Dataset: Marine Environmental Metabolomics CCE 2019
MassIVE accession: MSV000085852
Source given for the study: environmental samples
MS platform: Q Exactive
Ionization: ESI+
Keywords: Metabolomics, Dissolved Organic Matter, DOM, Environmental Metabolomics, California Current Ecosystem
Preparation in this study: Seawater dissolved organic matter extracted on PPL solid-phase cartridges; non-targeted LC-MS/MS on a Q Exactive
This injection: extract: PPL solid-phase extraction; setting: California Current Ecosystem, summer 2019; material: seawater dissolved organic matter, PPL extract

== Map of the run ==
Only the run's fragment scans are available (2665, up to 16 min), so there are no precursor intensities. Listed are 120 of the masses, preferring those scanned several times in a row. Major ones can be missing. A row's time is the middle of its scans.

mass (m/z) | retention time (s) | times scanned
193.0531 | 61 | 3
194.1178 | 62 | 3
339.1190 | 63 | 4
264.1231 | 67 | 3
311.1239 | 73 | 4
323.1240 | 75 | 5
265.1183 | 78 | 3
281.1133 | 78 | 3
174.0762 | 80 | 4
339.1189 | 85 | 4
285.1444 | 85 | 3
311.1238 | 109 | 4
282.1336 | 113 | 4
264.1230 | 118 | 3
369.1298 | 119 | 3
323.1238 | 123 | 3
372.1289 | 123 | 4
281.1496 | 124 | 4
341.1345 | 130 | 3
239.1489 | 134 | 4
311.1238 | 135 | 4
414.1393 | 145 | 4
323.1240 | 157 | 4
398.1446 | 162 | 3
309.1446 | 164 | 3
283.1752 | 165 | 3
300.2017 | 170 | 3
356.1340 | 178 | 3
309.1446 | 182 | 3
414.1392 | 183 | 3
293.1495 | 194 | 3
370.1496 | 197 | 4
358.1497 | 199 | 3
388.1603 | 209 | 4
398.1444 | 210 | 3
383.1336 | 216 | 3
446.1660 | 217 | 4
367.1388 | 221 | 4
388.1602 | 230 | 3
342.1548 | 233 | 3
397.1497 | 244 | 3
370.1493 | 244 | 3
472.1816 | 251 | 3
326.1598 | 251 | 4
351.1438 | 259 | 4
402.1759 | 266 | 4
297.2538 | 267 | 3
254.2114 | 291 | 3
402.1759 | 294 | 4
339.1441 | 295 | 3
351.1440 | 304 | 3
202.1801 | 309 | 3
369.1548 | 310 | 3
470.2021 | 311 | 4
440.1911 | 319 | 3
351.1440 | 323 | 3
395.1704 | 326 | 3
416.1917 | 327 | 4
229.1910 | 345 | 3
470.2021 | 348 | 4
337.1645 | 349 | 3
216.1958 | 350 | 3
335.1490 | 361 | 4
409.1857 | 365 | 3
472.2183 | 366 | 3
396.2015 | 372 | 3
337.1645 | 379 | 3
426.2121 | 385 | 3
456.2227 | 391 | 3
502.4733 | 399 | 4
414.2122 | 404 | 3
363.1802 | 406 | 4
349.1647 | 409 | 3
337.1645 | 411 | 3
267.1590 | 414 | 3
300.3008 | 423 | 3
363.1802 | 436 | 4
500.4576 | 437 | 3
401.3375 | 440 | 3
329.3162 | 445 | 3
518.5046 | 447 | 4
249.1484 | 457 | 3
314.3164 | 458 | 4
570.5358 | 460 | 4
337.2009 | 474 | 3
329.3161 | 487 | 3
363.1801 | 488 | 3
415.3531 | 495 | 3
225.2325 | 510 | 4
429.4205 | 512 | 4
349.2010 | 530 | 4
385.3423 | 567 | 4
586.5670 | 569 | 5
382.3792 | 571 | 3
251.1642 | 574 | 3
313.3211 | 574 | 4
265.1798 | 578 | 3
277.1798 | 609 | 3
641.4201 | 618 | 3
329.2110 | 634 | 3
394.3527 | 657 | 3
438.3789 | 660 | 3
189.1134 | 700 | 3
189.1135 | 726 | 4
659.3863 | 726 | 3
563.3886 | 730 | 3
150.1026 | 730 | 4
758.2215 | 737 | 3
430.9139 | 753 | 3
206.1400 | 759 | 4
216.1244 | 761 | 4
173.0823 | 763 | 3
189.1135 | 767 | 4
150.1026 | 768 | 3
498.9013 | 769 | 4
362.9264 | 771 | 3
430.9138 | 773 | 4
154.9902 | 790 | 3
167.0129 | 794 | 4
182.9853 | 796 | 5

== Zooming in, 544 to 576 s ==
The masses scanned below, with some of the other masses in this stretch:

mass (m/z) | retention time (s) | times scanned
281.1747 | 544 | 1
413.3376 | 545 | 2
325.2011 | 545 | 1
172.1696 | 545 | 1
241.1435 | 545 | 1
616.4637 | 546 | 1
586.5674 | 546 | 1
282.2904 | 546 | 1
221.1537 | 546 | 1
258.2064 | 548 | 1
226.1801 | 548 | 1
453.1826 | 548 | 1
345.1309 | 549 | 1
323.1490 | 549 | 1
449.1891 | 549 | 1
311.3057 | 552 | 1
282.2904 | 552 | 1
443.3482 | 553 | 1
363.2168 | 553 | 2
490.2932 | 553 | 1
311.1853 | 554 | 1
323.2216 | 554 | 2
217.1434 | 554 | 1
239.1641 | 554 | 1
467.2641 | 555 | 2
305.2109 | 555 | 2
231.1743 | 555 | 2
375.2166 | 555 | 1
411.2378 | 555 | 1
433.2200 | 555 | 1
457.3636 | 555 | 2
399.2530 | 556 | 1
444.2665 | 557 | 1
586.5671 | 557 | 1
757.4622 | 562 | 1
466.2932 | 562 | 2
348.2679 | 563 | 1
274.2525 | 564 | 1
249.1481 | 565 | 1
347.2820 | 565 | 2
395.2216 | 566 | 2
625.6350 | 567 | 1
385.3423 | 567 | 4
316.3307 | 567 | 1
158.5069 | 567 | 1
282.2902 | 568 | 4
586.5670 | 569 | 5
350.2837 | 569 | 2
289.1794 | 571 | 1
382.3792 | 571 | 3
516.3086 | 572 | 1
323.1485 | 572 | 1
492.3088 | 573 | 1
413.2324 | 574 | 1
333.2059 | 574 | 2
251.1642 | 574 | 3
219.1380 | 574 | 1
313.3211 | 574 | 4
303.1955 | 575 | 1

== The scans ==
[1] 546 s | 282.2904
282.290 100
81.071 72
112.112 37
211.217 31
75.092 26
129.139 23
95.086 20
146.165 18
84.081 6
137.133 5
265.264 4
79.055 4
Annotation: Ion C17H36N3+, likely [M+H]+ of C17H35N3; structure open.
Chance of each structure for C17H35N3 [M+H]+:
8% CC(C)=CCCC(C)=CCNCCCNCCCCN (in silico)
6% CC(C)=CCCC(C)=CCNCCCCNCCCN (in silico)
86% something else
Peaks:
282.290: C17H36N3+ (precursor)
265.264: C17H33N2+ loss of NH3
211.217: C13H27N2+ loss of C4H9N
146.165: C7H20N3+
137.133: C10H17+
129.139: C7H17N2+
112.112: C7H14N+
95.086: C7H11+
84.081: C5H10N+
81.071: C6H9+
79.055: C6H7+
75.092: C3H11N2+

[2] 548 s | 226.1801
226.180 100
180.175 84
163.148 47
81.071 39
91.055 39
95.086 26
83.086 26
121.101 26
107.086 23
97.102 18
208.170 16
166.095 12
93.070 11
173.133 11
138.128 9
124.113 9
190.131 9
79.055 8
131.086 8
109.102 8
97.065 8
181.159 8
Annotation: Ion formula C13H24NO2+; adduct and structure open.
Chance of each structure:
7% 13-amino-13-oxotridecanoic acid, NC(=O)CCCCCCCCCCCC(=O)O as [M+H-H2O]+ (in silico)
4% 12-cyanododecanoic acid, N#CCCCCCCCCCCCC(=O)O as [M+H]+
89% something else
Peaks:
226.180: C13H24NO2+ (precursor)
208.170: C13H22NO+ loss of H2O
181.159: C12H21O+ loss of CH3NO
180.175: C12H22N+ loss of CH2O2
173.133: C13H17+ loss of 2 H2O + NH3
163.148: C12H19+ loss of CH5NO2
138.128: C9H16N+ loss of C4H8O2
131.086: C10H11+
124.113: C8H14N+
121.101: C9H13+
109.102: C8H13+
107.086: C8H11+
97.102: C7H13+
97.065: C6H9O+
95.086: C7H11+
93.070: C7H9+
91.055: C7H7+
83.086: C6H11+
81.071: C6H9+
79.055: C6H7+

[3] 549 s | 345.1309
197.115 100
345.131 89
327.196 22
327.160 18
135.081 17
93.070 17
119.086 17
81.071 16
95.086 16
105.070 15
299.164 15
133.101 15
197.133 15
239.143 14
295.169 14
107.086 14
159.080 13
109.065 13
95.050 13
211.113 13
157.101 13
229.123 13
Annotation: Ion C17H22NaO6+, likely [M+Na]+ of C17H22O6; structure open.
Peaks:
345.131: C17H22NaO6+ (precursor)
229.123: C15H17O2+
211.113: C15H15O+
197.133: C15H17+
197.115: C9H18NaO3+
159.080: C11H11O+
157.101: C12H13+
135.081: C9H11O+
133.101: C10H13+
119.086: C9H11+
109.065: C7H9O+
107.086: C8H11+
105.070: C8H9+
95.086: C7H11+
95.050: C6H7O+
93.070: C7H9+
81.071: C6H9+

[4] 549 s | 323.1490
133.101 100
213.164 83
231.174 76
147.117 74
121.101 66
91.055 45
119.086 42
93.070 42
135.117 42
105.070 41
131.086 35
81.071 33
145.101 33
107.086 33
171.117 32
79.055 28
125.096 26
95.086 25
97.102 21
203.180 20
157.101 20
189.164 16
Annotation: Elutes with scan 3, and the two masses fit one molecule, C17H22O6, as [M+Na]+ there and [M+H]+ here. That would make the ion C17H23O6+.
Peaks:
189.164: C14H21+
171.117: C13H15+
157.101: C12H13+
147.117: C11H15+
135.117: C10H15+
133.101: C10H13+
131.086: C10H11+
125.096: C8H13O+
121.101: C9H13+
119.086: C9H11+
107.086: C8H11+
105.070: C8H9+
97.102: C7H13+
95.086: C7H11+
93.070: C7H9+
91.055: C7H7+
81.071: C6H9+
79.055: C6H7+

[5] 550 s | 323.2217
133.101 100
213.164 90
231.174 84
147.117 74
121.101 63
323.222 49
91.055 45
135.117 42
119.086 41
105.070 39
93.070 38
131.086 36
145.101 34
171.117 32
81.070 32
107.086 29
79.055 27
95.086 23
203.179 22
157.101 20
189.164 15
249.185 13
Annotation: Ion formula C19H31O4+; adduct and structure open.
Peaks:
323.222: C19H31O4+ (precursor)
249.185: C16H25O2+ loss of C3H6O2
231.174: C16H23O+ loss of C3H8O3
213.164: C16H21+
203.179: C15H23+
189.164: C14H21+
171.117: C13H15+
157.101: C12H13+
147.117: C11H15+
135.117: C10H15+
133.101: C10H13+
131.086: C10H11+
121.101: C9H13+
119.086: C9H11+
107.086: C8H11+
105.070: C8H9+
95.086: C7H11+
93.070: C7H9+
91.055: C7H7+
81.070: C6H9+
79.055: C6H7+

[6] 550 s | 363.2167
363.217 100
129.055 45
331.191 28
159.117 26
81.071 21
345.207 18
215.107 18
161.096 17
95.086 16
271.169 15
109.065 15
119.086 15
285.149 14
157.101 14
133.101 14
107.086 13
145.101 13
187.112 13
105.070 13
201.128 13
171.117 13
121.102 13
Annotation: Ion C21H31O5+, likely [M+H]+ of C21H30O5; structure open.
Peaks:
363.217: C21H31O5+ (precursor)
345.207: C21H29O4+ loss of H2O
331.191: C20H27O4+ loss of CH4O
285.149: C18H21O3+
271.169: C18H23O2+ loss of C3H8O3
215.107: C14H15O2+
201.128: C14H17O+
187.112: C13H15O+
171.117: C13H15+
161.096: C11H13O+
159.117: C12H15+
157.101: C12H13+
133.101: C10H13+
129.055: C6H9O3+
121.102: C9H13+
119.086: C9H11+
109.065: C7H9O+
107.086: C8H11+
105.070: C8H9+
95.086: C7H11+
81.071: C6H9+

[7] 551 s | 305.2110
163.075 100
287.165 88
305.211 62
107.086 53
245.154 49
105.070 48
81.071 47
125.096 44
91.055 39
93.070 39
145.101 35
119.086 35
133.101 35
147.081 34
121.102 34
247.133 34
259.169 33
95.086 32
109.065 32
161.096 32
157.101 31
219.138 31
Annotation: Ion formula C19H29O3+; adduct and structure open.
Peaks:
305.211: C19H29O3+ (precursor)
259.169: C17H23O2+ loss of C2H6O
247.133: C15H19O3+ loss of C4H10
245.154: C16H21O2+ loss of C3H8O
163.075: C10H11O2+
161.096: C11H13O+
157.101: C12H13+
147.081: C10H11O+
133.101: C10H13+
125.096: C8H13O+
121.102: C9H13+
119.086: C9H11+
109.065: C7H9O+
107.086: C8H11+
105.070: C8H9+
95.086: C7H11+
93.070: C7H9+
91.055: C7H7+
81.071: C6H9+

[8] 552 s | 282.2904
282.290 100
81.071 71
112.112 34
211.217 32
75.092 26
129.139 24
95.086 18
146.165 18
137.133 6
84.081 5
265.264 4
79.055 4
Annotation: Ion C17H36N3+, likely [M+H]+ of C17H35N3; structure open.
Chance of each structure for C17H35N3 [M+H]+:
8% CC(C)=CCCC(C)=CCNCCCNCCCCN (in silico)
6% CC(C)=CCCC(C)=CCNCCCCNCCCN (in silico)
86% something else
Peaks:
282.290: C17H36N3+ (precursor)
265.264: C17H33N2+ loss of NH3
211.217: C13H27N2+ loss of C4H9N
146.165: C7H20N3+
137.133: C10H17+
129.139: C7H17N2+
112.112: C7H14N+
95.086: C7H11+
84.081: C5H10N+
81.071: C6H9+
79.055: C6H7+
75.092: C3H11N2+

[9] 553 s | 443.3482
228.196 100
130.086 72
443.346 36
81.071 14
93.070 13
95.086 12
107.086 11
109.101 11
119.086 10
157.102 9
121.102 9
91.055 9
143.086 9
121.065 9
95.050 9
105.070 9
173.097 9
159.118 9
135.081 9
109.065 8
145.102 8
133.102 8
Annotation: Ion formula probably C24H47N2O5+. A better scan would help confirm this.
Peaks:
443.346: C24H47N2O5+ (precursor)
228.196: C13H26NO2+
173.097: C12H13O+
159.118: C12H15+
157.102: C12H13+
143.086: C11H11+
135.081: C9H11O+
133.102: C10H13+
130.086: C6H12NO2+
121.102: C9H13+
121.065: C8H9O+
119.086: C9H11+
109.101: C8H13+
109.065: C7H9O+
107.086: C8H11+
105.070: C8H9+
95.086: C7H11+
95.050: C6H7O+
93.070: C7H9+
91.055: C7H7+
81.071: C6H9+

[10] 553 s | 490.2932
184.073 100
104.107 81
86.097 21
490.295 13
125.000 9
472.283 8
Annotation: lysophosphatidylcholine; LPC 16:3; C24H44NO7P; [M+H]+.
Peaks:
490.295: C24H45NO7P+ (precursor)
472.283: C24H43NO6P+ loss of H2O
184.073: C5H15NO4P+
125.000: C2H6O4P+
104.107: C5H14NO+
86.097: C5H12N+

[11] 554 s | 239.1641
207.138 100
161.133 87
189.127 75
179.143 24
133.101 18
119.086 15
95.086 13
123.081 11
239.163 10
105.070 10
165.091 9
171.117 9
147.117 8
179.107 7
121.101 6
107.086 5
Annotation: Ion C14H23O3+, likely [M+H]+ of C14H22O3; structure open.
Peaks:
239.163: C14H23O3+ (precursor)
207.138: C13H19O2+ loss of CH4O
189.127: C13H17O+
179.143: C12H19O+ loss of C2H4O2
179.107: C11H15O2+ loss of C3H8O
171.117: C13H15+
165.091: C10H13O2+ loss of C4H10O
161.133: C12H17+ loss of C2H6O3
147.117: C11H15+ loss of C3H8O3
133.101: C10H13+
123.081: C8H11O+
121.101: C9H13+
119.086: C9H11+
107.086: C8H11+
105.070: C8H9+
95.086: C7H11+

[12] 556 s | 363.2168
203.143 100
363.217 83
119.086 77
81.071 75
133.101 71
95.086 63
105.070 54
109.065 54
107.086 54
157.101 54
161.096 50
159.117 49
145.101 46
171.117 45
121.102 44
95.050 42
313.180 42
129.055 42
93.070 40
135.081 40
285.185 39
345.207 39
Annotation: Ion formula C21H31O5+; adduct and structure open.
Peaks:
363.217: C21H31O5+ (precursor)
345.207: C21H29O4+ loss of H2O
313.180: C20H25O3+
285.185: C19H25O2+ loss of C2H6O3
203.143: C14H19O+
171.117: C13H15+
161.096: C11H13O+
159.117: C12H15+
157.101: C12H13+
135.081: C9H11O+
133.101: C10H13+
129.055: C6H9O3+
121.102: C9H13+
119.086: C9H11+
109.065: C7H9O+
107.086: C8H11+
105.070: C8H9+
95.086: C7H11+
95.050: C6H7O+
93.070: C7H9+
81.071: C6H9+

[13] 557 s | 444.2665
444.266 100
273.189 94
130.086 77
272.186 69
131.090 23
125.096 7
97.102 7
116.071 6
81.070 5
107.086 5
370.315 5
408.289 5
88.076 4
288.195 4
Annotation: Fragments with one fitting formula: 130.086 C6H12NO2+, 125.096 C8H13O+, 116.071 C5H10NO2+, 97.102 C7H13+, 81.070 C6H9+.

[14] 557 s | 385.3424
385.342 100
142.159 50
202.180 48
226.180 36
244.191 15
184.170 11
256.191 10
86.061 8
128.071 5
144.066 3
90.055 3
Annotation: Ion C22H45N2O3+, likely [M+H]+ of C22H44N2O3; structure open.
Peaks:
385.342: C22H45N2O3+ (precursor)
256.191: C14H26NO3+
244.191: C13H26NO3+
226.180: C13H24NO2+
202.180: C11H24NO2+
184.170: C11H22NO+
144.066: C6H10NO3+
142.159: C9H20N+
128.071: C6H10NO2+
90.055: C3H8NO2+
86.061: C4H8NO+

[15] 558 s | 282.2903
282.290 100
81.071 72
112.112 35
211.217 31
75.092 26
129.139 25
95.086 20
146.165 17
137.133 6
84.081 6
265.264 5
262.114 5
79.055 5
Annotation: Ion C17H36N3+, likely [M+H]+ of C17H35N3; structure open.
Chance of each structure for C17H35N3 [M+H]+:
8% CC(C)=CCCC(C)=CCNCCCNCCCCN (in silico)
6% CC(C)=CCCC(C)=CCNCCCCNCCCN (in silico)
86% something else
Peaks:
282.290: C17H36N3+ (precursor)
265.264: C17H33N2+ loss of NH3
211.217: C13H27N2+ loss of C4H9N
146.165: C7H20N3+
137.133: C10H17+
129.139: C7H17N2+
112.112: C7H14N+
95.086: C7H11+
84.081: C5H10N+
81.071: C6H9+
79.055: C6H7+
75.092: C3H11N2+

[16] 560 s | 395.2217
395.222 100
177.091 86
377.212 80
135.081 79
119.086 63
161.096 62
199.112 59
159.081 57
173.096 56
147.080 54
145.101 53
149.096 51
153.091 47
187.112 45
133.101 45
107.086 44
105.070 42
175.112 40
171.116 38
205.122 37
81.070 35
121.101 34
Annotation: Ion formula C25H31O4+; adduct and structure open.
Peaks:
395.222: C25H31O4+ (precursor)
377.212: C25H29O3+ loss of H2O
205.122: C13H17O2+
199.112: C14H15O+
187.112: C13H15O+
177.091: C11H13O2+
175.112: C12H15O+
173.096: C12H13O+
171.116: C13H15+
161.096: C11H13O+
159.081: C11H11O+
153.091: C9H13O2+
149.096: C10H13O+
147.080: C10H11O+
135.081: C9H11O+
133.101: C10H13+
121.101: C9H13+
119.086: C9H11+
107.086: C8H11+
105.070: C8H9+
81.070: C6H9+

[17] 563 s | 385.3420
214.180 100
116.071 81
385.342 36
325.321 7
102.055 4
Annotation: Ion C22H45N2O3+, likely [M+H]+ of C22H44N2O3; structure open. Likely class: Organonitrogen compounds.
Peaks:
385.342: C22H45N2O3+ (precursor)
214.180: C12H24NO2+
116.071: C5H10NO2+
102.055: C4H8NO2+

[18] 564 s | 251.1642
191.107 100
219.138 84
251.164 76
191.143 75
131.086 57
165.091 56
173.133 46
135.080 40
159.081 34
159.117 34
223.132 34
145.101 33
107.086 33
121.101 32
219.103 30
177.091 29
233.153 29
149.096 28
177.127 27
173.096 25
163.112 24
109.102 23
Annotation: Ion C15H23O3+, likely [M+H]+ of C15H22O3; structure open.
Peaks:
251.164: C15H23O3+ (precursor)
219.138: C14H19O2+ loss of CH4O
191.143: C13H19O+ loss of C2H4O2
191.107: C12H15O2+ loss of C3H8O
177.127: C12H17O+ loss of C3H6O2
177.091: C11H13O2+ loss of C4H10O
173.133: C13H17+ loss of C2H6O3
173.096: C12H13O+
165.091: C10H13O2+ loss of C5H10O
163.112: C11H15O+ loss of C4H8O2
159.117: C12H15+ loss of C3H8O3
149.096: C10H13O+
135.080: C9H11O+
131.086: C10H11+
121.101: C9H13+
109.102: C8H13+
107.086: C8H11+

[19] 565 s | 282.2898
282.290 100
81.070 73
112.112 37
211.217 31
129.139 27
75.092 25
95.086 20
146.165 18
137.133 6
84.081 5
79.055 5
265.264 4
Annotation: Ion C17H36N3+, likely [M+H]+ of C17H35N3; structure open.
Chance of each structure for C17H35N3 [M+H]+:
8% CC(C)=CCCC(C)=CCNCCCNCCCCN (in silico)
6% CC(C)=CCCC(C)=CCNCCCCNCCCN (in silico)
86% something else
Peaks:
282.290: C17H36N3+ (precursor)
265.264: C17H33N2+ loss of NH3
211.217: C13H27N2+ loss of C4H9N
146.165: C7H20N3+
137.133: C10H17+
129.139: C7H17N2+
112.112: C7H14N+
95.086: C7H11+
84.081: C5H10N+
81.070: C6H9+
79.055: C6H7+
75.092: C3H11N2+

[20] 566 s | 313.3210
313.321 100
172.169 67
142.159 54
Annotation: Ion C19H41N2O+, likely [M+H]+ of C19H40N2O; structure open. Likely class: Carboxylic acids and derivatives.
Chance of each structure for C19H40N2O [M+H]+:
10% CCCCCCCCNCCC(=O)NCCCCCCCC (in silico)
90% something else
Peaks:
313.321: C19H41N2O+ (precursor)
172.169: C10H22NO+
142.159: C9H20N+

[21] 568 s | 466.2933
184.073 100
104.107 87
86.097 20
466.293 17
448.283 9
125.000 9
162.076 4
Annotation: Fragments are those of a lysophosphatidylcholine. Mass fits LPC 14:1, C22H44NO7P, as [M+H]+.
Peaks:
466.293: C22H45NO7P+ (precursor)
448.283: C22H43NO6P+ loss of H2O
184.073: C5H15NO4P+
162.076: C6H12NO4+
125.000: C2H6O4P+
104.107: C5H14NO+
86.097: C5H12N+

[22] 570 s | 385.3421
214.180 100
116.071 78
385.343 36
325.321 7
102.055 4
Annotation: Ion C22H45N2O3+, likely [M+H]+ of C22H44N2O3; structure open. Likely class: Organonitrogen compounds.
Peaks:
385.343: C22H45N2O3+ (precursor)
214.180: C12H24NO2+
116.071: C5H10NO2+
102.055: C4H8NO2+

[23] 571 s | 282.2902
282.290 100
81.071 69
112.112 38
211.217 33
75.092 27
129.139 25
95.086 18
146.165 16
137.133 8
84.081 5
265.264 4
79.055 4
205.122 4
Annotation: Ion C17H36N3+, likely [M+H]+ of C17H35N3; structure open.
Chance of each structure for C17H35N3 [M+H]+:
8% CC(C)=CCCC(C)=CCNCCCNCCCCN (in silico)
6% CC(C)=CCCC(C)=CCNCCCCNCCCN (in silico)
86% something else
Peaks:
282.290: C17H36N3+ (precursor)
265.264: C17H33N2+ loss of NH3
211.217: C13H27N2+ loss of C4H9N
146.165: C7H20N3+
137.133: C10H17+
129.139: C7H17N2+
112.112: C7H14N+
95.086: C7H11+
84.081: C5H10N+
81.071: C6H9+
79.055: C6H7+
75.092: C3H11N2+

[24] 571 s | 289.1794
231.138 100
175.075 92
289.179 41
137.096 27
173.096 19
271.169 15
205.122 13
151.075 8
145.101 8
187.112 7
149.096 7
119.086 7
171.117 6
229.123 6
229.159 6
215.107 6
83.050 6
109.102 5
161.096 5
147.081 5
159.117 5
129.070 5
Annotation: Ion formula C18H25O3+; adduct and structure open.
Peaks:
289.179: C18H25O3+ (precursor)
271.169: C18H23O2+ loss of H2O
231.138: C15H19O2+ loss of C3H6O
229.159: C16H21O+ loss of C2H4O2
229.123: C15H17O2+ loss of C3H8O
215.107: C14H15O2+ loss of C4H10O
205.122: C13H17O2+ loss of C5H8O
187.112: C13H15O+
175.075: C11H11O2+
173.096: C12H13O+
171.117: C13H15+
161.096: C11H13O+
159.117: C12H15+
151.075: C9H11O2+
149.096: C10H13O+
147.081: C10H11O+
137.096: C9H13O+
129.070: C10H9+
119.086: C9H11+
109.102: C8H13+
83.050: C5H7O+

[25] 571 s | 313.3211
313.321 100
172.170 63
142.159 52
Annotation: Ion C19H41N2O+, likely [M+H]+ of C19H40N2O; structure open. Likely class: Carboxylic acids and derivatives.
Chance of each structure for C19H40N2O [M+H]+:
10% CCCCCCCCNCCC(=O)NCCCCCCCC (in silico)
90% something else
Peaks:
313.321: C19H41N2O+ (precursor)
172.170: C10H22NO+
142.159: C9H20N+

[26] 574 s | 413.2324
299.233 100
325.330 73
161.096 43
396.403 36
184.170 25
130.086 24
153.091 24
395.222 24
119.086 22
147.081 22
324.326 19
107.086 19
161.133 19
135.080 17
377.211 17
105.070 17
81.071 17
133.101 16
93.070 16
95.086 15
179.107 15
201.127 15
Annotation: Ion formula probably C25H33O5+.
Peaks:
395.222: C25H31O4+ loss of H2O
377.211: C25H29O3+ loss of 2 H2O
201.127: C14H17O+
179.107: C11H15O2+
161.133: C12H17+
161.096: C11H13O+
153.091: C9H13O2+
147.081: C10H11O+
135.080: C9H11O+
133.101: C10H13+
119.086: C9H11+
107.086: C8H11+
105.070: C8H9+
95.086: C7H11+
93.070: C7H9+
81.071: C6H9+

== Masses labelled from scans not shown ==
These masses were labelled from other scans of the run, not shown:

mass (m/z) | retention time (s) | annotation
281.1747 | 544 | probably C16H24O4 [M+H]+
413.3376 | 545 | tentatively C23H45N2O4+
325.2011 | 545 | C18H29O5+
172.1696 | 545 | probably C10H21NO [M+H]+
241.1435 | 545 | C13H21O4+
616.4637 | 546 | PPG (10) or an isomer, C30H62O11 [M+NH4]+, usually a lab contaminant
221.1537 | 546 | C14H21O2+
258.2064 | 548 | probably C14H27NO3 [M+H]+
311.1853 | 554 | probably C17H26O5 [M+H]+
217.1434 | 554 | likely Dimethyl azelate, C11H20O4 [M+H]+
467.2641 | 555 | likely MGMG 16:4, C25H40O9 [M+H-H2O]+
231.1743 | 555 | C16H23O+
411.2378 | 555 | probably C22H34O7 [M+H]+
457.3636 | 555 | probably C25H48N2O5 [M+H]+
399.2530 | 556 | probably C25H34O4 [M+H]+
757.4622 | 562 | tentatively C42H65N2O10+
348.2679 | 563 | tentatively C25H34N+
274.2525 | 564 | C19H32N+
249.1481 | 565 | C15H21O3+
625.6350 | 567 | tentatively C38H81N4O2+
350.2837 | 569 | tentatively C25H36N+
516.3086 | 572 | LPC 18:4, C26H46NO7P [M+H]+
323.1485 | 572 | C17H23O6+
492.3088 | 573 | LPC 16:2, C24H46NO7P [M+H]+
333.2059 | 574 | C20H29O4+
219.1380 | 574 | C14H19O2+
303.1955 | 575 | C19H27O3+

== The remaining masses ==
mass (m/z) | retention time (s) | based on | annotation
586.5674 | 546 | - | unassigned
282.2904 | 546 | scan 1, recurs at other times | probably C17H35N3 [M+H]+ (perhaps background, or a peak's tail)
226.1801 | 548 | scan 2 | C13H24NO2+
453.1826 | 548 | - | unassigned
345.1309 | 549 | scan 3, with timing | probably [M+Na]+ of the molecule that gives 323.1490 (C17H22O6)
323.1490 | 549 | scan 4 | probably C17H22O6 [M+H]+
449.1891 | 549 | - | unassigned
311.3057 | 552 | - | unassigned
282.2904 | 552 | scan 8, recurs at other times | probably C17H35N3 [M+H]+ (perhaps background, or a peak's tail)
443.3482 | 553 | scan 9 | tentatively C24H47N2O5+
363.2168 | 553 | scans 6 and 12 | probably C21H30O5 [M+H]+
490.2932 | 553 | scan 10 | LPC 16:3, C24H44NO7P [M+H]+
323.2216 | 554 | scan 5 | C19H31O4+
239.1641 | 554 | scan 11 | probably C14H22O3 [M+H]+
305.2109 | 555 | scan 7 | C19H29O3+
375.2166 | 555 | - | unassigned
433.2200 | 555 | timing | probably [M+Na]+ of the molecule that gives 411.2378 (C22H34O7)
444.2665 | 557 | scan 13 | unassigned
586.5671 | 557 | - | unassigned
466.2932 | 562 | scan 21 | LPC 14:1, C22H44NO7P [M+H]+
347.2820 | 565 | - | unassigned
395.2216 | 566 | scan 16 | C25H31O4+
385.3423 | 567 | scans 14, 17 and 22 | probably C22H44N2O3 [M+H]+
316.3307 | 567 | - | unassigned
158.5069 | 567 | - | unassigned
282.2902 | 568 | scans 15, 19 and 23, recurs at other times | probably C17H35N3 [M+H]+ (perhaps background, or a peak's tail)
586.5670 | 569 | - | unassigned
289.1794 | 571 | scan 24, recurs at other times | C18H25O3+ (perhaps background, or a peak's tail)
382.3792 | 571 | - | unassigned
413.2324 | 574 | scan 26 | tentatively C25H33O5+
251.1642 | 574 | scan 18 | probably C15H22O3 [M+H]+
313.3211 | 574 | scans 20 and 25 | probably C19H40N2O [M+H]+

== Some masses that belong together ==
- At 549 s, 2 masses probably come from one molecule, C17H22O6: 323.1490 [M+H]+ and 345.1309 [M+Na]+.
- At 555 s, 2 masses probably come from one molecule, C22H34O7: 411.2378 [M+H]+ and 433.2200 [M+Na]+.